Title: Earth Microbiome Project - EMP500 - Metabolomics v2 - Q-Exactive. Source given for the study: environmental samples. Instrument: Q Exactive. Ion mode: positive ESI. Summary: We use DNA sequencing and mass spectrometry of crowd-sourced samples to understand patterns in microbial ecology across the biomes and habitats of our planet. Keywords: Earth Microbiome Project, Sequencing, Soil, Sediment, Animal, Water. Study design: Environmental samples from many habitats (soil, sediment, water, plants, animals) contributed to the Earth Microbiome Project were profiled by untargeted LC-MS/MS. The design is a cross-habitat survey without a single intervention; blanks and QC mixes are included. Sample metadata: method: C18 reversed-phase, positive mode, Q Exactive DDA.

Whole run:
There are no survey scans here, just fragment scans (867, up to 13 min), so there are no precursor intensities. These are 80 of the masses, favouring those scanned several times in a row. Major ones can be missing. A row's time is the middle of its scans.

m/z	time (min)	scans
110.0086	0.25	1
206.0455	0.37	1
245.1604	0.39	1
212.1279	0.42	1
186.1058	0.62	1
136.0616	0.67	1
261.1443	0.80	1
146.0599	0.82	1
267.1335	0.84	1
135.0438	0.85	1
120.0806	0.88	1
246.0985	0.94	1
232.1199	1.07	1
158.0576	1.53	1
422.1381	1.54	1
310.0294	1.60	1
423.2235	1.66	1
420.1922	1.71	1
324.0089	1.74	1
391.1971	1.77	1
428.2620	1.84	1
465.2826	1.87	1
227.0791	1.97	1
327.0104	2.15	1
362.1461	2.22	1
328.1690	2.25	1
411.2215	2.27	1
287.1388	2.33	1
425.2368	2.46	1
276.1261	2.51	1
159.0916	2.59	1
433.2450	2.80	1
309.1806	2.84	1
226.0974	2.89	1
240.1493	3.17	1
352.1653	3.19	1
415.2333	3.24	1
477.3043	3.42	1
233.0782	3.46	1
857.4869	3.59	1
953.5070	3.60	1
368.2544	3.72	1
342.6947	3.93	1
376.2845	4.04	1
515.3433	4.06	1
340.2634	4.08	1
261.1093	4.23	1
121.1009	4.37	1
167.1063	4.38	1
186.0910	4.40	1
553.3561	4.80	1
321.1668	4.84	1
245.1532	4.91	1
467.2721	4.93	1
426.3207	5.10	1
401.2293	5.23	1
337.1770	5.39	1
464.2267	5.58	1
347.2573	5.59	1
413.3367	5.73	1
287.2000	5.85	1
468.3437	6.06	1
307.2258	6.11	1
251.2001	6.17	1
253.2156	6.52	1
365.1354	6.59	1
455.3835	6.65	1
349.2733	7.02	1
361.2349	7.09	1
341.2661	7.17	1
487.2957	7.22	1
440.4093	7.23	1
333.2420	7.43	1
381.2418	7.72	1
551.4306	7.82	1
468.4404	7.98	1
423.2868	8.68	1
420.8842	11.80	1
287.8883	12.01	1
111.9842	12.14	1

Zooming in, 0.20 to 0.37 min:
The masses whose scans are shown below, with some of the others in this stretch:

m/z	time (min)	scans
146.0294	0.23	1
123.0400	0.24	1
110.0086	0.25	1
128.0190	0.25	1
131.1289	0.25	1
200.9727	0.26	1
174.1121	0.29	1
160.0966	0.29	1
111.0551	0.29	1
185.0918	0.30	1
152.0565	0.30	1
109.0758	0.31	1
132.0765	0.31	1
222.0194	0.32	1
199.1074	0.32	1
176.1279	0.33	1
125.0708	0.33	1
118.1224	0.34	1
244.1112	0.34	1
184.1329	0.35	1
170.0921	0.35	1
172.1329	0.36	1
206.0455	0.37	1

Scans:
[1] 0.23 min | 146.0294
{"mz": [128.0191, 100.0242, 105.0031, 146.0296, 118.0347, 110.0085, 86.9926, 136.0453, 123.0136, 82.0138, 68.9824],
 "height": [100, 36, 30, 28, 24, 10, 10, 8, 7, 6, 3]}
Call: Reads as magnesium adduct ion (MgC3H8NO4+). Estimated probability 0.95.

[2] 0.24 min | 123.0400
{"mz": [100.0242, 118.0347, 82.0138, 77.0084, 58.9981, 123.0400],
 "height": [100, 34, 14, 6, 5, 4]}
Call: Reads as magnesium adduct ion (MgC4H7N2O+). Estimated probability 0.89.

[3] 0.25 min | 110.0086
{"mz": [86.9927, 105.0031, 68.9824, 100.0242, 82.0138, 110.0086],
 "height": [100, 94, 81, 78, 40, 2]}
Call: Reads as magnesium adduct ion (MgC3H4NO2+). Estimated probability 0.97.

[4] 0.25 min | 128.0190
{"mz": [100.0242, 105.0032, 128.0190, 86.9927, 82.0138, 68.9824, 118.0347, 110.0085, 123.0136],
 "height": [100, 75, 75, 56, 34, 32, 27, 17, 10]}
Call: Reads as magnesium adduct ion (MgC3H6NO3+). Estimated probability 0.73.

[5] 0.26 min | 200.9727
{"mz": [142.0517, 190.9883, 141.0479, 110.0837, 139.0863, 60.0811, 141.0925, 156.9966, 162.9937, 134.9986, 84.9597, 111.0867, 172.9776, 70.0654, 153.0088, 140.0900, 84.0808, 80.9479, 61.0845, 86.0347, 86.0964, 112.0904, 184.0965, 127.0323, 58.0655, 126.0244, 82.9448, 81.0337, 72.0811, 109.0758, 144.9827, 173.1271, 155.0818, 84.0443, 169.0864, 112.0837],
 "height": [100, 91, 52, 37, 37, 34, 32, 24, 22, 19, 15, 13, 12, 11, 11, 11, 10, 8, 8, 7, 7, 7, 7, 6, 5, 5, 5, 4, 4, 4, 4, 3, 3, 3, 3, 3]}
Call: Reads as calcium adduct ion (CaC8H3NO3+). This scan alone may not settle the call. Estimated probability 0.91.

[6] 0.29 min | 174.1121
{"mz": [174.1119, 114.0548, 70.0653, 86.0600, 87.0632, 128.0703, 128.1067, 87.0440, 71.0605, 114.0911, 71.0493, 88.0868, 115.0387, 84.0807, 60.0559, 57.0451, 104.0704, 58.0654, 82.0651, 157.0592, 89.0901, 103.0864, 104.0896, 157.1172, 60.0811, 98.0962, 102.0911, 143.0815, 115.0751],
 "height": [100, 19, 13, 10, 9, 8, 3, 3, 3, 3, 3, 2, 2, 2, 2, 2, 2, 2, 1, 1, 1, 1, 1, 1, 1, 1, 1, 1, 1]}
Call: C8H16NO3+; most likely C8H15NO3 as [M+H]+. No structure assigned. Estimated probability 0.83.
Fragment ions: 174.1119: C8H16NO3+ precursor; 128.1067: C7H14NO+ (loss of CH2O2); 128.0703: C6H10NO2+ (loss of C2H6O); 115.0387: C5H7O3+ (loss of C3H9N); 114.0911: C6H12NO+ (loss of C2H4O2); 114.0548: C5H8NO2+ (loss of C3H8O); 104.0704: C4H10NO2+ (loss of C4H6O); 87.0440: C4H7O2+ (loss of C4H9NO); 86.0600: C4H8NO+ (loss of C4H8O2); 84.0807: C5H10N+ (loss of C3H6O3); 82.0651: C5H8N+ (loss of C3H8O3); 71.0493: C4H7O+; 70.0653: C4H8N+; 60.0811: C3H10N+; 58.0654: C3H8N+

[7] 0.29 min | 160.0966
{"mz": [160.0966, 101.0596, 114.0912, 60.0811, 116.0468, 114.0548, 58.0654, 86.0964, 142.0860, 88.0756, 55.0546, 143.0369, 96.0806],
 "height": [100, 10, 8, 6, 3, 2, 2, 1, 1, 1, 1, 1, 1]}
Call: C7H13NO3, [M+H]+: C2:0 N-Acyl 5-aminovaleric acid or an isomer (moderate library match). CC(=O)NCCCCC(=O)O.
Fragment ions: 160.0966: C7H14NO3+ precursor; 114.0912: C6H12NO+ (loss of CH2O2); 101.0596: C5H9O2+ (loss of C2H5NO); 88.0756: C4H10NO+ (loss of C3H4O2); 60.0811: C3H10N+; 58.0654: C3H8N+; 55.0546: C4H7+

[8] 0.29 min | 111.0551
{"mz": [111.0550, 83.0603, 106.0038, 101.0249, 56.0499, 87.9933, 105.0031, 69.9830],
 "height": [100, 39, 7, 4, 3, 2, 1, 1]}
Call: C5H7N2O+; most likely C5H6N2O as [M+H]+. No structure assigned. Estimated probability 0.95.
Fragment ions: 111.0550: C5H7N2O+ precursor; 83.0603: C4H7N2+ (loss of CO); 56.0499: C3H6N+ (loss of C2HNO)
Candidates for C5H6N2O [M+H]+, with the chance of each: 0.47 Imidazole-4-acetaldehyde, O=CCc1c[nH]cn1; 0.53 other

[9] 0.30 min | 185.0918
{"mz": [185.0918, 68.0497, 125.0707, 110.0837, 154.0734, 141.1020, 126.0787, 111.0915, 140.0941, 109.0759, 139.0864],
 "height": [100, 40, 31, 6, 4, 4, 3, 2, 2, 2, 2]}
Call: The ion is C8H13N2O3+. Estimated probability 0.99.
Fragment ions: 185.0918: C8H13N2O3+ precursor; 154.0734: C7H10N2O2+•; 141.1020: C7H13N2O+ (loss of CO2); 139.0864: C7H11N2O+ (loss of CH2O2); 125.0707: C6H9N2O+ (loss of C2H4O2); 111.0915: C6H11N2+ (loss of C2H2O3); 109.0759: C6H9N2+ (loss of C2H4O3); 68.0497: C4H6N+
Candidates for C8H12N2O3 [M+H]+, with the chance of each: 0.13 COC(C(=O)[O-])c1cn(C)c[n+]1C; 0.87 other

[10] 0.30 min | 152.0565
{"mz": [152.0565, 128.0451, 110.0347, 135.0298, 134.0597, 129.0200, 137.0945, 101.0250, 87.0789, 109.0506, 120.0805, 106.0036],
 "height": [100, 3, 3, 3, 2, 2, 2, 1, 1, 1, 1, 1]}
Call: The ion is C5H6N5O+.

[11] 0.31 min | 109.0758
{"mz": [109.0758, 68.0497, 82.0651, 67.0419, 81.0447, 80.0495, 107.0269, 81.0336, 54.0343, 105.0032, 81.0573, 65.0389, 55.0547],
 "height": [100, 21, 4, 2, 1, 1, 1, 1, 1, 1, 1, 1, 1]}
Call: The ion is C6H9N2+. May be an in-source fragment. Estimated probability 1.00.
Fragment ions: 109.0758: C6H9N2+ precursor; 82.0651: C5H8N+ (loss of HCN); 81.0447: C4H5N2+ (loss of C2H4); 80.0495: C5H6N+ (loss of CH3N); 68.0497: C4H6N+ (loss of C2H3N)

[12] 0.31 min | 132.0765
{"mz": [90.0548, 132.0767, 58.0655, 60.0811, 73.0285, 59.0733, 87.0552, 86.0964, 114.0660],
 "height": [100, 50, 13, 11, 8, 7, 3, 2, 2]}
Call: Tentatively Creatine, CN(CC(=O)O)C(=N)N (C4H9N3O2, [M+H]+). Estimated probability 0.63.
Fragment ions: 132.0767: C4H10N3O2+ precursor; 90.0548: C3H8NO2+ (loss of CH2N2); 73.0285: C3H5O2+ (loss of CH5N3); 60.0811: C3H10N+ (loss of CN2O2); 58.0655: C3H8N+ (loss of CH2N2O2)
Candidates for C4H9N3O2 [M+H]+, with the chance of each: 0.63 Creatine, CN(CC(=O)O)C(=N)N; 0.05 2-carbamimidamidopropanoic acid, CC(NC(=N)N)C(=O)O; 0.32 other

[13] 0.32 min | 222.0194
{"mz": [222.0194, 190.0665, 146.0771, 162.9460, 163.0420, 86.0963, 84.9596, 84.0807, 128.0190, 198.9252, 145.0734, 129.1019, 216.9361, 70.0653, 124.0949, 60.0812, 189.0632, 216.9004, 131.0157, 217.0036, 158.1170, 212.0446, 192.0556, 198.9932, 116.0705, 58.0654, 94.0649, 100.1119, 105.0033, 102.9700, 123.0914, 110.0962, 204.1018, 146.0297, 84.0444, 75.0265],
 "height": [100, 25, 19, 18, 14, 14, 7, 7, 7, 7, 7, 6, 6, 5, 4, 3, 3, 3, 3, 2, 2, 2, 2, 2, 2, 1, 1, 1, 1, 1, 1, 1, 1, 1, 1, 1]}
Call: Ion formula probably C5H13KNO4S+. This scan alone may not settle the call.

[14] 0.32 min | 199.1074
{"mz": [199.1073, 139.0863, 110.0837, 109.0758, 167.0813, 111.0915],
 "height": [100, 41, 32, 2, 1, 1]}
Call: The ion is C9H15N2O3+. Estimated probability 1.00.
Fragment ions: 199.1073: C9H15N2O3+ precursor; 139.0863: C7H11N2O+ (loss of C2H4O2); 109.0758: C6H9N2+ (loss of C3H6O3)

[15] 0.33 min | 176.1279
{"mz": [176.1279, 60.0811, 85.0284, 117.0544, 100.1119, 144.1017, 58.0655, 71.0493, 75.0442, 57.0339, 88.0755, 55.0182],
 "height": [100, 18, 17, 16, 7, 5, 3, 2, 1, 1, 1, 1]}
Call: The ion is C8H18NO3+. Estimated probability 1.00.
Fragment ions: 176.1279: C8H18NO3+ precursor; 144.1017: C7H14NO2+ (loss of CH4O); 117.0544: C5H9O3+ (loss of C3H9N); 100.1119: C6H14N+ (loss of C2H4O3); 85.0284: C4H5O2+; 75.0442: C3H7O2+; 71.0493: C4H7O+; 60.0811: C3H10N+; 58.0655: C3H8N+; 57.0339: C3H5O+

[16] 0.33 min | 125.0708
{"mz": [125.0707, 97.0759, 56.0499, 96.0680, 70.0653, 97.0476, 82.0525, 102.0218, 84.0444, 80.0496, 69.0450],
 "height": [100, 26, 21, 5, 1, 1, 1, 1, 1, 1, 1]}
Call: C6H9N2O+; most likely C6H8N2O as [M+H]+. No structure assigned. This scan alone may not settle the call. Estimated probability 0.74.
Fragment ions: 125.0707: C6H9N2O+ precursor; 97.0759: C5H9N2+ (loss of CO); 70.0653: C4H8N+ (loss of C2HNO); 56.0499: C3H6N+ (loss of C3H3NO)

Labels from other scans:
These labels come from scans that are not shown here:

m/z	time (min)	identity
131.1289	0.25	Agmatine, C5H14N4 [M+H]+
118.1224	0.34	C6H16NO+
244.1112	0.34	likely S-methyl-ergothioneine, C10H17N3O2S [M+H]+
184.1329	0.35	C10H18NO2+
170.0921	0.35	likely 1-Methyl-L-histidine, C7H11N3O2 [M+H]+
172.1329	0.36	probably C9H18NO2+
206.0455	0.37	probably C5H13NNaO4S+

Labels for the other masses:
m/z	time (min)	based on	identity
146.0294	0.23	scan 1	probably a magnesium adduct ion
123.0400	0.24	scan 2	probably a magnesium adduct ion
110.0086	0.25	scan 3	probably a magnesium adduct ion
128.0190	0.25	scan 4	probably a magnesium adduct ion
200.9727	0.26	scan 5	probably a calcium adduct ion
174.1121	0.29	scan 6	probably C8H15NO3 [M+H]+
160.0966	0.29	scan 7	tentatively C2:0 N-Acyl 5-aminovaleric acid or an isomer, C7H13NO3 [M+H]+
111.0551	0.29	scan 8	probably C5H6N2O [M+H]+
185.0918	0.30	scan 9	C8H13N2O3+
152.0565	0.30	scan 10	probably C5H6N5O+
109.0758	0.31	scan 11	C6H9N2+
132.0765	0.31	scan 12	tentatively Creatine, C4H9N3O2 [M+H]+
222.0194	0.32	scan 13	tentatively C5H13KNO4S+
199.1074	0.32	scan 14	C9H15N2O3+
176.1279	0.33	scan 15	C8H18NO3+
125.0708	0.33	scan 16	probably C6H8N2O [M+H]+